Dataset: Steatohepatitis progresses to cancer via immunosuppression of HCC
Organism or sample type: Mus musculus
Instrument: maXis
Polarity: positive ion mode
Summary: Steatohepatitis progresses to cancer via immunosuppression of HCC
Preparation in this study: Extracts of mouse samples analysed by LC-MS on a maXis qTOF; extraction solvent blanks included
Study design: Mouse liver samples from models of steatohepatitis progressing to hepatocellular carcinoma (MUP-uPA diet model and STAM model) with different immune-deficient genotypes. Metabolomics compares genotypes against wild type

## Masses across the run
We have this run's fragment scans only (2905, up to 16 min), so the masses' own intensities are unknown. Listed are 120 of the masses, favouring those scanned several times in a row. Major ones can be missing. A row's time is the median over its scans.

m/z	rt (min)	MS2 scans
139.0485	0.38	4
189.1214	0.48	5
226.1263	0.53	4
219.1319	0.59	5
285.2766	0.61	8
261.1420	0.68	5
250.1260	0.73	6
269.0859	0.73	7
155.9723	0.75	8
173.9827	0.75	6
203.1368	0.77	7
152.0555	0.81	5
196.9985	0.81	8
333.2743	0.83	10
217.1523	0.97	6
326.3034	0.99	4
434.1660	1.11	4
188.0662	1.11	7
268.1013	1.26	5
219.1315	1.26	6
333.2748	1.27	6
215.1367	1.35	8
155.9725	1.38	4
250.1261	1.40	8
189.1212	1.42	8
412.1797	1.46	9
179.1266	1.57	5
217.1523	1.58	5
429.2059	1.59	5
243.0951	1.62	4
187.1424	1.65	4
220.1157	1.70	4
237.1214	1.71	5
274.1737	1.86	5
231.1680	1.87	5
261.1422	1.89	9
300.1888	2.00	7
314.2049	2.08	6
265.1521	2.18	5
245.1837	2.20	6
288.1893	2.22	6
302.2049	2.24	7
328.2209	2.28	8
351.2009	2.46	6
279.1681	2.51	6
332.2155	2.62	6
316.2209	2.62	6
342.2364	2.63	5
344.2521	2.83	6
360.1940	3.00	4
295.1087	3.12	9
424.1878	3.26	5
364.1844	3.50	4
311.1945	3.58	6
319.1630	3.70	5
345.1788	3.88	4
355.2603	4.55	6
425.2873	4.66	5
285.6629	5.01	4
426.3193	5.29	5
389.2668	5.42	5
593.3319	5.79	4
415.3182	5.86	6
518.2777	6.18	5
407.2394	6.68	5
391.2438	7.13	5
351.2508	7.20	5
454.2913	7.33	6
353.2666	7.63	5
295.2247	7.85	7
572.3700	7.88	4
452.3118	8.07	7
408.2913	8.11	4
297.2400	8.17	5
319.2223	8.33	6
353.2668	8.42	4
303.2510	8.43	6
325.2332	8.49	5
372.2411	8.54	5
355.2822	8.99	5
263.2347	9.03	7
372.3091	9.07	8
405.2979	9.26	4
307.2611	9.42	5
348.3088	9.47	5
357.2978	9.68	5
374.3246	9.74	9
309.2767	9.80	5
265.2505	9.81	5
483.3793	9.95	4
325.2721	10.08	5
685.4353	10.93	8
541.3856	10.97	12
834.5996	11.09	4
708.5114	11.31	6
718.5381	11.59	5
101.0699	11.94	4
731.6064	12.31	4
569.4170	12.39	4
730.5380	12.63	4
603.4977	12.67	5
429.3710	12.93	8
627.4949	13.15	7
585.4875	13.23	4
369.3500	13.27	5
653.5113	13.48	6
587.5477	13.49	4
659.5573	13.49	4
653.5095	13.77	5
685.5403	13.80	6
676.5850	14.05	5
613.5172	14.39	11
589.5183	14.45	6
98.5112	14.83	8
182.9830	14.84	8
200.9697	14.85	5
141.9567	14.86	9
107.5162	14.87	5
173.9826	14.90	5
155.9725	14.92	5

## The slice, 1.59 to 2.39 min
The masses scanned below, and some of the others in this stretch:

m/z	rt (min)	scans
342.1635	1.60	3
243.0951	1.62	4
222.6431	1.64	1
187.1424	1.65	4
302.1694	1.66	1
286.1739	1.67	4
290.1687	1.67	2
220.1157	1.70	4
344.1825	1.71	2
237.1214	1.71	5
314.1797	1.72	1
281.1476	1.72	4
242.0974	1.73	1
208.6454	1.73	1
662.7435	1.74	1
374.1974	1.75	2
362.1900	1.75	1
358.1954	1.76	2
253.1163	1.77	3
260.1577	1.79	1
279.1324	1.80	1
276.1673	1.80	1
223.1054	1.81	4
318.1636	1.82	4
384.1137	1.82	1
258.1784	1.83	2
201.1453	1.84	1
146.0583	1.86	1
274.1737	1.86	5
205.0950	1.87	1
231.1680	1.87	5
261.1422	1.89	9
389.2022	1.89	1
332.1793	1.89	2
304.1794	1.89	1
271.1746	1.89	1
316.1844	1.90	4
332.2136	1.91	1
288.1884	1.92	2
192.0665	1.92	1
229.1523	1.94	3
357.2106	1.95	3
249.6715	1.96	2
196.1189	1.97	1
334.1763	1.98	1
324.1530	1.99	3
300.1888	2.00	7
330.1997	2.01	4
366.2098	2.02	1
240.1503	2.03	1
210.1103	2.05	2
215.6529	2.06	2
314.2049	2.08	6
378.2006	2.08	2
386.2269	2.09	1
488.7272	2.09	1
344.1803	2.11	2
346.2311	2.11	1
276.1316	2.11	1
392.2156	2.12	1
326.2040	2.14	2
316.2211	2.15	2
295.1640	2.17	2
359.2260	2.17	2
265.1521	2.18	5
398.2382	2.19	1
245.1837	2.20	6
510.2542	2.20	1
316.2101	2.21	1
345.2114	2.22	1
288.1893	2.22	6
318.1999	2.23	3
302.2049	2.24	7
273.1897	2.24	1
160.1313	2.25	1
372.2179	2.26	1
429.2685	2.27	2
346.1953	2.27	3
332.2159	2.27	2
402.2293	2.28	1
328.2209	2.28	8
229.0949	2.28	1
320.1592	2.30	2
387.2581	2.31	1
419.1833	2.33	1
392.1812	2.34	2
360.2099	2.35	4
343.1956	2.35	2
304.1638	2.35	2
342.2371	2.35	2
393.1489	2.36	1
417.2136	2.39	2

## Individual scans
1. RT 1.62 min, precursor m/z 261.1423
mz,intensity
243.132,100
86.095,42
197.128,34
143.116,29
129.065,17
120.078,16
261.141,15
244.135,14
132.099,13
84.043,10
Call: Likely formula C11H20N2O5 ([M+H]+, ion C11H21N2O5+). Class: Carboxylic acids and derivatives.
Peak assignments: m/z 84.043 C4H6NO+ | m/z 86.095 C5H12N+ | m/z 120.078 C8H10N+ | m/z 129.065 C5H9N2O2+ | m/z 132.099 C6H14NO2+ | m/z 143.116 C7H15N2O+ | m/z 197.128 C10H17N2O2+ (CH2O2 + H2O lost) | m/z 243.132 C11H19N2O4+ (H2O lost) | m/z 261.141 precursor
Ranked candidates for C11H20N2O5 [M+H]+: 17% Glu-Leu, CC(C)CC(NC(=O)C(N)CCC(=O)O)C(=O)O | 14% glutamylisoleucine, CCC(C)C(NC(=O)C(N)CCC(=O)O)C(=O)O | 5% gamma-Glutamylleucine, CC(C)CC(NC(=O)CCC(N)C(=O)O)C(=O)O | 64% not listed

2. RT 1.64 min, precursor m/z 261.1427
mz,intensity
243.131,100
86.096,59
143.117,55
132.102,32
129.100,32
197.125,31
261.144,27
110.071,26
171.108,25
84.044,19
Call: Likely formula C11H20N2O5 ([M+H]+, ion C11H21N2O5+). Class: Carboxylic acids and derivatives.
Peak assignments: m/z 84.044 C4H6NO+ | m/z 86.096 C5H12N+ | m/z 129.100 C6H13N2O+ | m/z 132.102 C6H14NO2+ | m/z 143.117 C7H15N2O+ | m/z 197.125 C10H17N2O2+ (CH2O2 + H2O lost) | m/z 243.131 C11H19N2O4+ (H2O lost) | m/z 261.144 precursor
Ranked candidates for C11H20N2O5 [M+H]+: 8% Glu-Leu, CC(C)CC(NC(=O)C(N)CCC(=O)O)C(=O)O | 6% glutamylisoleucine, CCC(C)C(NC(=O)C(N)CCC(=O)O)C(=O)O | 86% not listed

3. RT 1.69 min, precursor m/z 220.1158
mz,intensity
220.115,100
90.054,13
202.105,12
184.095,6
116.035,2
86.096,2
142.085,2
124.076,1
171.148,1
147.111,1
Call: Formula C9H17NO5, ion [M+H]+. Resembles pantothenic acid (CC(C)(CO)C(O)C(=O)NCCC(=O)O) but not peak for peak; possibly an isomer.
Peak assignments: m/z 90.054 C3H8NO2+ | m/z 116.035 C4H6NO3+ | m/z 124.076 C7H10NO+ | m/z 142.085 C7H12NO2+ (C2H6O3 lost) | m/z 184.095 C9H14NO3+ (2 H2O lost) | m/z 202.105 C9H16NO4+ (H2O lost) | m/z 220.115 precursor

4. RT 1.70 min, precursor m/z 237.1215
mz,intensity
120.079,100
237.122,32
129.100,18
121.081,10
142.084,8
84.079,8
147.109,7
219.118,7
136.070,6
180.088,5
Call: Likely formula C12H16N2O3 ([M+H]+, ion C12H17N2O3+). Class: Carboxylic acids and derivatives.
Peak assignments: m/z 84.079 C5H10N+ | m/z 120.079 C8H10N+ | m/z 129.100 C6H13N2O+ | m/z 142.084 C7H12NO2+ (C5H5NO lost) | m/z 237.122 precursor

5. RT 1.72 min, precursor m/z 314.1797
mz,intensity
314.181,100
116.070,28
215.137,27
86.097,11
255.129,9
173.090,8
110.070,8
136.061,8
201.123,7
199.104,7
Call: By mass alone: 116.070 C5H10NO2+.

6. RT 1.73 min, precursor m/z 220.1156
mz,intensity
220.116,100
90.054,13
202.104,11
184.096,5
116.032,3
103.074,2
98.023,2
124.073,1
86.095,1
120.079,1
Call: pantothenic acid, CC(C)(CO)C(O)C(=O)NCCC(=O)O; C9H17NO5, [M+H]+. No standard was run.
Peak assignments: m/z 86.095 C5H12N+ | m/z 90.054 C3H8NO2+ | m/z 98.023 C4H4NO2+ | m/z 103.074 C5H11O2+ (piece *C(O)C(C)(C)CO) | m/z 116.032 C4H6NO3+ (piece *C(=O)NCCC(=O)O) | m/z 120.079 C8H10N+ | m/z 124.073 C7H10NO+ | m/z 184.096 C9H14NO3+ (2 H2O lost) | m/z 202.104 C9H16NO4+ (H2O lost) | m/z 220.116 precursor
Ranked candidates for C9H17NO5 [M+H]+: 92% pantothenic acid, CC(C)(CO)C(O)C(=O)NCCC(=O)O | 8% not listed

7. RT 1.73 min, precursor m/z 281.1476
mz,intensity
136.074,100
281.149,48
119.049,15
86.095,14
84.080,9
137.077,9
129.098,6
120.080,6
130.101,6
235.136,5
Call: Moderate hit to Tyrosyl-Valine, CC(C)C(NC(=O)C(N)Cc1ccc(O)cc1)C(=O)O; C14H20N2O4 as [M+H]+. The formula is firmer than the structure. Belongs to Organic acids and derivatives / Carboxylic acids and derivatives.
Peak assignments: m/z 84.080 C5H10N+ | m/z 86.095 C5H12N+ | m/z 119.049 C8H7O+ | m/z 120.080 C8H10N+ | m/z 136.074 C8H10NO+ | m/z 281.149 precursor

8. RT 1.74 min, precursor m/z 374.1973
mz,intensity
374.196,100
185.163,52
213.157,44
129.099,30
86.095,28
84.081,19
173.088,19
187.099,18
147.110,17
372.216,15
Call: By mass alone: 86.095 C5H12N+, 84.081 C5H10N+. Commonly read as 86.095 (leucine or isoleucine immonium), 84.081 (lysine or pipecolate immonium), though other structures fit.

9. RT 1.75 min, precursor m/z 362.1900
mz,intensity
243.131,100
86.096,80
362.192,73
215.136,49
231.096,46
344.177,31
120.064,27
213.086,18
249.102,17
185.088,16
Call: Likely formula C15H27N3O7 ([M+H]+, ion C15H28N3O7+).
Peak assignments: m/z 86.096 C5H12N+ | m/z 120.064 C4H10NO3+ | m/z 213.086 C9H13N2O4+ | m/z 215.136 C10H19N2O3+ | m/z 231.096 C9H15N2O5+ | m/z 243.131 C11H19N2O4+ | m/z 344.177 C15H26N3O6+ (H2O lost) | m/z 362.192 precursor

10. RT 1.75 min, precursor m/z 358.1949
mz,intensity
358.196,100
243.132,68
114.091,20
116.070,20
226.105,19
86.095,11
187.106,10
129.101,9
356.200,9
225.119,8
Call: Likely formula C16H27N3O6 ([M+H]+, ion C16H28N3O6+).
Peak assignments: m/z 86.095 C5H12N+ | m/z 114.091 C6H12NO+ | m/z 116.070 C5H10NO2+ | m/z 129.101 C6H13N2O+ | m/z 187.106 C8H15N2O3+ | m/z 226.105 C11H16NO4+ | m/z 243.132 C11H19N2O4+ | m/z 358.196 precursor
Ranked candidates for C16H27N3O6 [M+H]+: 17% NCCCCCC(=O)NC(CCC(=O)O)C(=O)N1CCCC1C(=O)O (in silico) | 83% not listed

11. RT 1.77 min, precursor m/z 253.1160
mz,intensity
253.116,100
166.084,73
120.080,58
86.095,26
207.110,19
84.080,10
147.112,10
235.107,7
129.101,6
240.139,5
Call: [M+H]+ of C12H16N2O4. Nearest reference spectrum Ser-phe, NC(CO)C(=O)NC(Cc1ccccc1)C(=O)O; the fit is partial, so an isomer is as likely.
Peak assignments: m/z 84.080 C5H10N+ | m/z 86.095 C5H12N+ | m/z 120.080 C8H10N+ | m/z 129.101 C6H13N2O+ | m/z 166.084 C9H12NO2+ (C3H5NO2 lost) | m/z 207.110 C11H15N2O2+ (CH2O2 lost) | m/z 235.107 C12H15N2O3+ (H2O lost) | m/z 253.116 precursor

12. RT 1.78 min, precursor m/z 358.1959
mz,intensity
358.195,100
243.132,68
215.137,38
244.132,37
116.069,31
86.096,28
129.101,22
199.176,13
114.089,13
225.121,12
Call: Likely formula C16H27N3O6 ([M+H]+, ion C16H28N3O6+).
Peak assignments: m/z 86.096 C5H12N+ | m/z 114.089 C6H12NO+ | m/z 116.069 C5H10NO2+ | m/z 129.101 C6H13N2O+ | m/z 215.137 C10H19N2O3+ | m/z 225.121 C11H17N2O3+ | m/z 243.132 C11H19N2O4+ | m/z 244.132 C15H18NO2+ | m/z 358.195 precursor

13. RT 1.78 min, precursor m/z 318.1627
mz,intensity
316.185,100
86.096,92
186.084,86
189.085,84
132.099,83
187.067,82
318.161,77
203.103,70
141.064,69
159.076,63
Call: Likely formula C13H23N3O6 ([M+H]+, ion C13H24N3O6+).
Peak assignments: m/z 86.096 C5H12N+ | m/z 132.099 C6H14NO2+ | m/z 141.064 C6H9N2O2+ | m/z 159.076 C6H11N2O3+ | m/z 186.084 C7H12N3O3+ | m/z 189.085 C7H13N2O4+ | m/z 318.161 precursor

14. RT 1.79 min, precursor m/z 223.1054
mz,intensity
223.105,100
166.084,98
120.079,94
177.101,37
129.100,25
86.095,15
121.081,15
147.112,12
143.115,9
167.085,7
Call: [M+H]+ of C11H14N2O3: Glycyl-phenylalanine, NCC(=O)NC(Cc1ccccc1)C(=O)O, or an isomer much like it. Class: Carboxylic acids and derivatives.
Peak assignments: m/z 86.095 C5H12N+ | m/z 120.079 C8H10N+ | m/z 166.084 C9H12NO2+ (C2H3NO lost) | m/z 177.101 C10H13N2O+ (CH2O2 lost) | m/z 223.105 precursor

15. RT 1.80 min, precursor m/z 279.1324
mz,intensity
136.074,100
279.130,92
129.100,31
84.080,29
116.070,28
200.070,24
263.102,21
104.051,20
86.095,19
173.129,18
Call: Tentatively tyrosyl-proline, NC(Cc1ccc(O)cc1)C(=O)N1CCCC1C(=O)O or a related isomer (C14H18N2O4, [M+H]+). Class: Carboxylic acids and derivatives. A better scan would help confirm this.
Peak assignments: m/z 84.080 C5H10N+ | m/z 86.095 C5H12N+ | m/z 116.070 C5H10NO2+ | m/z 129.100 C6H13N2O+ | m/z 136.074 C8H10NO+ | m/z 200.070 C12H10NO2+ | m/z 263.102 C13H15N2O4+ (CH4 lost) | m/z 279.130 precursor
Ranked candidates for C14H18N2O4 [M+H]+: 14% tyrosyl-proline, NC(Cc1ccc(O)cc1)C(=O)N1CCCC1C(=O)O | 86% not listed

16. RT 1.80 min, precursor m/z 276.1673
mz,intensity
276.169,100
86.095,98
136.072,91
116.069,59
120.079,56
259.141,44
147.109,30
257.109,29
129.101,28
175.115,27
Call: Tentative composition C15H22N3O2+. A better scan would help confirm this.

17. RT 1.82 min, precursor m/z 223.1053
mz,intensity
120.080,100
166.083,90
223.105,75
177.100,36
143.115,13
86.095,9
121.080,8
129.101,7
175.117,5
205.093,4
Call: [M+H]+ of C11H14N2O3; probably Glycyl-phenylalanine, NCC(=O)NC(Cc1ccccc1)C(=O)O or a near isomer. Class: Carboxylic acids and derivatives.
Peak assignments: m/z 86.095 C5H12N+ | m/z 120.080 C8H10N+ | m/z 166.083 C9H12NO2+ (C2H3NO lost) | m/z 177.100 C10H13N2O+ (CH2O2 lost) | m/z 205.093 C11H13N2O2+ (H2O lost) | m/z 223.105 precursor

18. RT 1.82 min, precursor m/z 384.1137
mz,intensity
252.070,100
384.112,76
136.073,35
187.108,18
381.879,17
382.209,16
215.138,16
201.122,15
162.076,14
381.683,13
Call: [M+H]+ of C14H17N5O8; best candidate, uncertain: S-N6-succinyladenosine, O=C(O)CC(Nc1ncnc2c1ncn2C1OC(CO)C(O)C1O)C(=O)O.
Peak assignments: m/z 252.070 C9H10N5O4+ | m/z 384.112 precursor
Ranked candidates for C14H17N5O8 [M+H]+: 60% S-N6-succinyladenosine, O=C(O)CC(Nc1ncnc2c1ncn2C1OC(CO)C(O)C1O)C(=O)O | 40% not listed

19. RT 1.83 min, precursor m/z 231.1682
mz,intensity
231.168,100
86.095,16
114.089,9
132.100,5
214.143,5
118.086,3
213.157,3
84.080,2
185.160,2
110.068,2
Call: Likely formula C11H22N2O3 ([M+H]+, ion C11H23N2O3+). Class: Carboxylic acids and derivatives.
Peak assignments: m/z 84.080 C5H10N+ | m/z 86.095 C5H12N+ | m/z 114.089 C6H12NO+ | m/z 118.086 C5H12NO2+ | m/z 132.100 C6H14NO2+ (C5H9NO lost) | m/z 213.157 C11H21N2O2+ (H2O lost) | m/z 214.143 C11H20NO3+ (NH3 lost) | m/z 231.168 precursor
Ranked candidates for C11H22N2O3 [M+H]+: 8% 2-(6-aminohexanoylamino)-3-methylbutanoic acid, CC(C)C(NC(=O)CCCCCN)C(=O)O | 3% Leucylvaline, CC(C)CC(N)C(=O)NC(C(=O)O)C(C)C | 89% not listed

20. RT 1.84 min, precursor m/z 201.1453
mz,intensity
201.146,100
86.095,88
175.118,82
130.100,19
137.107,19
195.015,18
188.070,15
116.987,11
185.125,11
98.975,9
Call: Unassigned.

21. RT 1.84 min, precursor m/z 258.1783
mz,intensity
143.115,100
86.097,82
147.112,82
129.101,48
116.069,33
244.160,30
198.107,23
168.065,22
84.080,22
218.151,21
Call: Tentative composition C12H24N3O3+. A better scan would help confirm this.
Peak assignments: m/z 84.080 C5H10N+ | m/z 86.097 C5H12N+ | m/z 116.069 C5H10NO2+ | m/z 129.101 C6H13N2O+ | m/z 147.112 C6H15N2O2+

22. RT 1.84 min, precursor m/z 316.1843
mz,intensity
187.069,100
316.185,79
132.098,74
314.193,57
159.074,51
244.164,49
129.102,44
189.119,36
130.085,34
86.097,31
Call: Tentative composition C14H26N3O5+. A better scan would help confirm this.
Peak assignments: m/z 86.097 C5H12N+ | m/z 129.102 C6H13N2O+ | m/z 130.085 C6H12NO2+ | m/z 159.074 C6H11N2O3+ | m/z 187.069 C7H11N2O4+ | m/z 244.164 C11H22N3O3+ (C3H4O2 lost) | m/z 316.185 precursor

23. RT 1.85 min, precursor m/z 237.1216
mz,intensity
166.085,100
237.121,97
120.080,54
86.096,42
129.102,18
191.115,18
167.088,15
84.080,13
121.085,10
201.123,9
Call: Composition C12H17N2O3+; not identified further. Class: Carboxylic acids and derivatives.
Peak assignments: m/z 84.080 C5H10N+ | m/z 86.096 C5H12N+ | m/z 120.080 C8H10N+ | m/z 129.102 C6H13N2O+ | m/z 166.085 C9H12NO2+ (C3H5NO lost) | m/z 191.115 C11H15N2O+ (CH2O2 lost) | m/z 237.121 precursor

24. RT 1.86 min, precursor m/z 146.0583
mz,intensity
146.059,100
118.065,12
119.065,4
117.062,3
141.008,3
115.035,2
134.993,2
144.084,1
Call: Tentative composition C9H8NO+. Possibly formed in the source.

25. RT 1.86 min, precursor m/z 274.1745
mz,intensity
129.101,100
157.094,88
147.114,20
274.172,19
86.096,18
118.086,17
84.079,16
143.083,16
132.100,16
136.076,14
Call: Likely formula C12H23N3O4 ([M+H]+, ion C12H24N3O4+).
Peak assignments: m/z 84.079 C5H10N+ | m/z 86.096 C5H12N+ | m/z 118.086 C5H12NO2+ | m/z 129.101 C6H13N2O+ | m/z 132.100 C6H14NO2+ | m/z 136.076 C8H10NO+ | m/z 143.083 C11H11+ | m/z 147.114 C11H15+ | m/z 274.172 precursor

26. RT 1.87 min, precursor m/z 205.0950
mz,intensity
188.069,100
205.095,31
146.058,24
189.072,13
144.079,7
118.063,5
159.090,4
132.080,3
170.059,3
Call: Likely Tryptophan, NC(Cc1c[nH]c2ccccc12)C(=O)O (C11H12N2O2, [M+H]+). Class: Indoles and derivatives.
Peak assignments: m/z 118.063 C8H8N+ (piece *c1c[nH]c2ccccc12) | m/z 144.079 C10H10N+ (CH3NO2 lost) | m/z 146.058 C9H8NO+ (C2H5NO lost) | m/z 159.090 C10H11N2+ tryptophan immonium | m/z 188.069 C11H10NO2+ (NH3 lost) | m/z 205.095 precursor
Ranked candidates for C11H12N2O2 [M+H]+: 84% Tryptophan, NC(Cc1c[nH]c2ccccc12)C(=O)O | 16% not listed

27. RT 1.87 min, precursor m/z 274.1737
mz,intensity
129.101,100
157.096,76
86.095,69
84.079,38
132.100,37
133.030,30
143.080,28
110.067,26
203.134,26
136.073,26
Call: Likely formula C12H23N3O4 ([M+H]+, ion C12H24N3O4+).
Peak assignments: m/z 84.079 C5H10N+ | m/z 86.095 C5H12N+ | m/z 129.101 C6H13N2O+ | m/z 132.100 C6H14NO2+ | m/z 136.073 C8H10NO+ | m/z 143.080 C6H11N2O2+ | m/z 157.096 C7H13N2O2+

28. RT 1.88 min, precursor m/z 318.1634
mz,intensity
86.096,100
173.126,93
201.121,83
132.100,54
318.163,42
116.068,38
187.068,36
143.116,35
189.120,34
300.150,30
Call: Likely formula C13H23N3O6 ([M+H]+, ion C13H24N3O6+).
Peak assignments: m/z 86.096 C5H12N+ | m/z 116.068 C5H10NO2+ | m/z 132.100 C6H14NO2+ | m/z 143.116 C7H15N2O+ | m/z 173.126 C8H17N2O2+ | m/z 187.068 C7H11N2O4+ | m/z 189.120 C8H17N2O3+ | m/z 201.121 C9H17N2O3+ | m/z 300.150 C13H22N3O5+ (H2O lost) | m/z 318.163 precursor

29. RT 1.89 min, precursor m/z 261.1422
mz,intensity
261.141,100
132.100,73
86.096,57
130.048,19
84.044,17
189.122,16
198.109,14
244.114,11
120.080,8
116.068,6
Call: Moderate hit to gamma-Glutamylleucine, OC(=O)C(CC(C)C)N=C(O)CCC(N)C(=O)O; C11H20N2O5 as [M+H]+. The formula is firmer than the structure. Class: Organic acids and derivatives / Carboxylic acids and derivatives.
Peak assignments: m/z 84.044 C4H6NO+ | m/z 86.096 C5H12N+ | m/z 130.048 C5H8NO3+ | m/z 132.100 C6H14NO2+ | m/z 198.109 C10H16NO3+ (CH5NO2 lost) | m/z 244.114 C11H18NO5+ (NH3 lost) | m/z 261.141 precursor

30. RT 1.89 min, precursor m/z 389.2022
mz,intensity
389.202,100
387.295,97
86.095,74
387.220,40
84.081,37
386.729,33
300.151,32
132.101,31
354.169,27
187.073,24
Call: Likely formula C16H28N4O7 ([M+H]+, ion C16H29N4O7+).
Peak assignments: m/z 84.081 C5H10N+ | m/z 86.095 C5H12N+ | m/z 132.101 C6H14NO2+ | m/z 187.073 C12H11O2+ | m/z 300.151 C13H22N3O5+ (C3H7NO2 lost) | m/z 389.202 precursor

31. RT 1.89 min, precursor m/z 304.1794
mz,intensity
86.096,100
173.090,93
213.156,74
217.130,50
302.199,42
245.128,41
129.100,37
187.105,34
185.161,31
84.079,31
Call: By mass alone: 86.096 C5H12N+, 84.079 C5H10N+. Commonly read as 86.096 (leucine or isoleucine immonium), 84.079 (lysine or pipecolate immonium), though other structures fit.

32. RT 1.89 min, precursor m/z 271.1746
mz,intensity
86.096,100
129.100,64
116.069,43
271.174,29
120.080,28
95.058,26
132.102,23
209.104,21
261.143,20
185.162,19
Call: By mass alone: 120.080 C8H10N+, 116.069 C5H10NO2+, 86.096 C5H12N+. Commonly read as 120.080 (phenylalanine immonium), 86.096 (leucine or isoleucine immonium), though other structures fit. Candidate ion formulas, none certain: C12H23N4O3+ 0.18.

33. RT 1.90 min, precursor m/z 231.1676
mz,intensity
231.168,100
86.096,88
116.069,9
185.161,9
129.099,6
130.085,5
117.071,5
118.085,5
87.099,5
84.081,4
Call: Likely formula C11H22N2O3 ([M+H]+, ion C11H23N2O3+). Class: Carboxylic acids and derivatives.
Peak assignments: m/z 84.081 C5H10N+ | m/z 86.096 C5H12N+ | m/z 116.069 C5H10NO2+ | m/z 118.085 C5H12NO2+ | m/z 130.085 C6H12NO2+ | m/z 231.168 precursor

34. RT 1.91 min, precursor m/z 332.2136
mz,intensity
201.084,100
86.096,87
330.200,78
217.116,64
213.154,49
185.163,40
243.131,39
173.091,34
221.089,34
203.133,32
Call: Likely formula C15H29N3O5 ([M+H]+, ion C15H30N3O5+). Class: Polypeptides. A better scan would help confirm this.
Peak assignments: m/z 86.096 C5H12N+ | m/z 173.091 C7H13N2O3+ | m/z 185.163 C10H21N2O+ | m/z 201.084 C8H13N2O4+ | m/z 217.116 C9H17N2O4+ | m/z 243.131 C11H19N2O4+ (C4H11NO lost)
Ranked candidates for C15H29N3O5 [M+H]+: 21% Ile-Val-Thr, CCC(C)C(N)C(=O)NC(C(=O)NC(C(=O)O)C(C)O)C(C)C | 17% Leu-Val-Thr, CC(C)CC(N)C(=O)NC(C(=O)NC(C(=O)O)C(C)O)C(C)C | 62% not listed

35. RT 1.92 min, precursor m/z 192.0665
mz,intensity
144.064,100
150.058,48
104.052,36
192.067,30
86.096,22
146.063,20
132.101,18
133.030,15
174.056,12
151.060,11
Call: Likely N-acetyl-dl-methionine, CSCCC(NC(C)=O)C(=O)O (C7H13NO3S, [M+H]+). Class: Carboxylic acids and derivatives.
Peak assignments: m/z 86.096 C5H12N+ | m/z 104.052 C4H10NS+ (C3H4O3 lost) | m/z 132.101 C6H14NO2+ (COS lost) | m/z 133.030 C5H9O2S+ (piece *C(CCSC)C(=O)O) | m/z 144.064 C6H10NO3+ (CH4S lost) | m/z 146.063 C6H12NOS+ (CH2O2 lost) | m/z 150.058 C5H12NO2S+ (C2H2O lost) | m/z 174.056 C7H12NO2S+ (H2O lost) | m/z 192.067 precursor
Ranked candidates for C7H13NO3S [M+H]+: 87% N-acetyl-dl-methionine, CSCCC(NC(C)=O)C(=O)O | 13% not listed

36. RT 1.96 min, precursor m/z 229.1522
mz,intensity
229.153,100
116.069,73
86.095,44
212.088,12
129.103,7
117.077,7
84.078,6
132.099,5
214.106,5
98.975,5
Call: Likely formula C11H20N2O3 ([M+H]+, ion C11H21N2O3+). Class: Carboxylic acids and derivatives.
Peak assignments: m/z 86.095 C5H12N+ | m/z 116.069 C5H10NO2+ | m/z 229.153 precursor
Ranked candidates for C11H20N2O3 [M+H]+: 17% H-Ile-Pro-OH, CCC(C)C(N)C(=O)N1CCCC1C(=O)O | 14% Leucylproline, CC(C)CC(N)C(=O)N1CCCC1C(=O)O | 69% not listed

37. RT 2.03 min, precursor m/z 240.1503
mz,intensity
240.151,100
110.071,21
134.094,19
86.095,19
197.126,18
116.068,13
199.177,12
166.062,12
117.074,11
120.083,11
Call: By mass alone: 86.095 C5H12N+. Commonly read as 86.095 (leucine or isoleucine immonium), though other structures fit.

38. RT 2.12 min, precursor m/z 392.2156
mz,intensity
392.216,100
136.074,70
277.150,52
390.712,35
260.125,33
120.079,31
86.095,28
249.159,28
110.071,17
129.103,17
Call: Likely formula C20H29N3O5 ([M+H]+, ion C20H30N3O5+). Class: Carboxylic acids and derivatives.
Peak assignments: m/z 86.095 C5H12N+ | m/z 110.071 C5H8N3+ | m/z 120.079 C8H10N+ | m/z 136.074 C8H10NO+ | m/z 260.125 C15H18NO3+ | m/z 277.150 C15H21N2O3+ | m/z 392.216 precursor

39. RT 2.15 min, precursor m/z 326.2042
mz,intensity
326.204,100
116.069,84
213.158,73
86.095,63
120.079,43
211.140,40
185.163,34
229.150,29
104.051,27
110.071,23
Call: Likely formula C16H27N3O4 ([M+H]+, ion C16H28N3O4+). A better scan would help confirm this.
Peak assignments: m/z 86.095 C5H12N+ | m/z 110.071 C5H8N3+ | m/z 116.069 C5H10NO2+ | m/z 120.079 C8H10N+ | m/z 185.163 C10H21N2O+ | m/z 213.158 C11H21N2O2+ | m/z 326.204 precursor
Ranked candidates for C16H27N3O4 [M+H]+: 31% Ile-Pro-Pro, CCC(C)C(N)C(=O)N1CCCC1C(=O)N1CCCC1C(=O)O | 29% Leu-Pro-Pro, CC(C)CC(N)C(=O)N1CCCC1C(=O)N1CCCC1C(=O)O | 40% not listed

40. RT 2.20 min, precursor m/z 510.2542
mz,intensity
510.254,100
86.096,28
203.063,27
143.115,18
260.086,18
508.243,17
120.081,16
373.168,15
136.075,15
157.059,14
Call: By mass alone: 86.096 C5H12N+. Commonly read as 86.096 (leucine or isoleucine immonium), though other structures fit.

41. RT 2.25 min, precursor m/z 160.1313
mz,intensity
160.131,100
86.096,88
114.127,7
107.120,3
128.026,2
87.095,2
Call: Composition C8H18NO2+; not identified further.
Peak assignments: m/z 86.096 C5H12N+ (C3H6O2 lost) | m/z 114.127 C7H16N+ (CH2O2 lost) | m/z 160.131 precursor

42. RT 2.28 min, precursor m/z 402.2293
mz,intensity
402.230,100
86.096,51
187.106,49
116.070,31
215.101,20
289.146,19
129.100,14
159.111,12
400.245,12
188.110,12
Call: By mass alone: 116.070 C5H10NO2+, 86.096 C5H12N+. Commonly read as 86.096 (leucine or isoleucine immonium), though other structures fit.

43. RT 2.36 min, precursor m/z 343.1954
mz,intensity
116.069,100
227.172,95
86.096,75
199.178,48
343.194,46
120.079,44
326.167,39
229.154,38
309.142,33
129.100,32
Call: Likely formula C15H26N4O5 ([M+H]+, ion C15H27N4O5+).
Peak assignments: m/z 86.096 C5H12N+ | m/z 116.069 C5H10NO2+ | m/z 120.079 C8H10N+ | m/z 129.100 C6H13N2O+ | m/z 199.178 C11H23N2O+ | m/z 227.172 C12H23N2O2+ | m/z 326.167 C15H24N3O5+ (NH3 lost) | m/z 343.194 precursor

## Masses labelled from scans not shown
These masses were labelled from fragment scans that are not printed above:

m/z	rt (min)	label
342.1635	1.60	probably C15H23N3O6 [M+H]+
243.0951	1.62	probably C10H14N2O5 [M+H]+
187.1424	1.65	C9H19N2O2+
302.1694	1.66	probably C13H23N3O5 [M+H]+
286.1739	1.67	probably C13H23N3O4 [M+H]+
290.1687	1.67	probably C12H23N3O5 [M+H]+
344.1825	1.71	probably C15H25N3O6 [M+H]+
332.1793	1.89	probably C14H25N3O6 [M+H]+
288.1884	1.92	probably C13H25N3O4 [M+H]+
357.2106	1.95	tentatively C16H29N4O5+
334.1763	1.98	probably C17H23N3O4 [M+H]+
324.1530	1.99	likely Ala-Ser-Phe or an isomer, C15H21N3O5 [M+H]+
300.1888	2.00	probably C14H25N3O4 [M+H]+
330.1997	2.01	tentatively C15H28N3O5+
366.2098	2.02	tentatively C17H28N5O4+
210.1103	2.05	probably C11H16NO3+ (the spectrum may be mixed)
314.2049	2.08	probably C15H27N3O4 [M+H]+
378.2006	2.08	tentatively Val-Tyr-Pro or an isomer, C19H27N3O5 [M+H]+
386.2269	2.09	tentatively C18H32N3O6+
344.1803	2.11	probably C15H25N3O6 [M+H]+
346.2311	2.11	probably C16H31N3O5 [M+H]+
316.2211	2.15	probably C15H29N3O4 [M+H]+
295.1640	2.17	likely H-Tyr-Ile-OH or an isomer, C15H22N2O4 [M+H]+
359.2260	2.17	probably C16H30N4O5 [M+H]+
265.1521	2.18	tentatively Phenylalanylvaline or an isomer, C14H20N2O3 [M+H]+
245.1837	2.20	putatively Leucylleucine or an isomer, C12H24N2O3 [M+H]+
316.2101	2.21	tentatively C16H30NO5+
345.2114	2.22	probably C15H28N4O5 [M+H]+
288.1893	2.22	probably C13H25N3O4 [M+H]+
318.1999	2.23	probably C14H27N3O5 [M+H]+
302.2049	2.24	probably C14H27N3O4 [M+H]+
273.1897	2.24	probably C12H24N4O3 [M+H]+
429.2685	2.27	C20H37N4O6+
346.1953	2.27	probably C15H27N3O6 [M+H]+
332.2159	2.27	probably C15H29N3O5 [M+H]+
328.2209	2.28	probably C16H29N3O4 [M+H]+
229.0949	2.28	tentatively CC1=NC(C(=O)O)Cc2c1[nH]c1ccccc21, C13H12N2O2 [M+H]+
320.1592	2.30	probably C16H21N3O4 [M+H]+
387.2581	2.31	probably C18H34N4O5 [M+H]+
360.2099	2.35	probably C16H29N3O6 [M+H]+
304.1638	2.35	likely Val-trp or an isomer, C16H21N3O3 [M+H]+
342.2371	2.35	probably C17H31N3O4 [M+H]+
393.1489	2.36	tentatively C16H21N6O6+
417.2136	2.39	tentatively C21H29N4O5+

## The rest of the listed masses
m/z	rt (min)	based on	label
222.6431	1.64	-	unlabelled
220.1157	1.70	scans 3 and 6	pantothenic acid, C9H17NO5 [M+H]+
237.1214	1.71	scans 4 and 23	probably C12H16N2O3 [M+H]+
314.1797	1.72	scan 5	unlabelled
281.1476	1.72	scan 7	tentatively Tyrosyl-Valine or an isomer, C14H20N2O4 [M+H]+
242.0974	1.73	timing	probably [M+Na]+ of the molecule that gives 220.1157 (pantothenic acid)
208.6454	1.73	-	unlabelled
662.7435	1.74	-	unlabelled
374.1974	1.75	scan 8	unlabelled
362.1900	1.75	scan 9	probably C15H27N3O7 [M+H]+
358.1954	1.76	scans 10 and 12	probably C16H27N3O6 [M+H]+
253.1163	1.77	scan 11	tentatively Ser-phe or an isomer, C12H16N2O4 [M+H]+
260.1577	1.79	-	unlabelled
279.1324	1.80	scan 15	tentatively tyrosyl-proline or an isomer, C14H18N2O4 [M+H]+
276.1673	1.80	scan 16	tentatively C15H22N3O2+
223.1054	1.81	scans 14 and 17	Glycyl-phenylalanine or an isomer, C11H14N2O3 [M+H]+
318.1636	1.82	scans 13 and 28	probably C13H23N3O6 [M+H]+
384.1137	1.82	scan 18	tentatively S-N6-succinyladenosine, C14H17N5O8 [M+H]+
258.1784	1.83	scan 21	tentatively C12H24N3O3+
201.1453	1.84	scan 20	unlabelled
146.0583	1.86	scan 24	tentatively C9H8NO+
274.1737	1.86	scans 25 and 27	probably C12H23N3O4 [M+H]+
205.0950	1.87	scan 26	likely Tryptophan, C11H12N2O2 [M+H]+
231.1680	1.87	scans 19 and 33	probably C11H22N2O3 [M+H]+
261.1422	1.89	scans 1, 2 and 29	tentatively gamma-Glutamylleucine or an isomer, C11H20N2O5 [M+H]+
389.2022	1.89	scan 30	probably C16H28N4O7 [M+H]+
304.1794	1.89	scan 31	unlabelled
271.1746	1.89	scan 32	unlabelled
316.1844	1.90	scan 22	tentatively C14H26N3O5+
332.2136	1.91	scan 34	probably C15H29N3O5 [M+H]+
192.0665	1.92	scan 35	likely N-acetyl-dl-methionine, C7H13NO3S [M+H]+
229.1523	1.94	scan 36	probably C11H20N2O3 [M+H]+
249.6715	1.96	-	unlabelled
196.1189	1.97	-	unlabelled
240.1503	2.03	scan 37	unlabelled
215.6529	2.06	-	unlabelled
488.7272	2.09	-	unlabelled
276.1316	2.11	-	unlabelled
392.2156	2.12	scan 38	probably C20H29N3O5 [M+H]+
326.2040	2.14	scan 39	probably C16H27N3O4 [M+H]+
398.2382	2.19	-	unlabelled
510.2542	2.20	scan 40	unlabelled
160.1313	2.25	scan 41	C8H18NO2+
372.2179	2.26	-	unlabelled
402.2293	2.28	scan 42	unlabelled
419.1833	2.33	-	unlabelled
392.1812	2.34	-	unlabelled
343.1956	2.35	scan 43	probably C15H26N4O5 [M+H]+

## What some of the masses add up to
- At 1.70 min, 2 masses probably come from one molecule, pantothenic acid (C9H17NO5): 220.1157 [M+H]+ and 242.0974 [M+Na]+.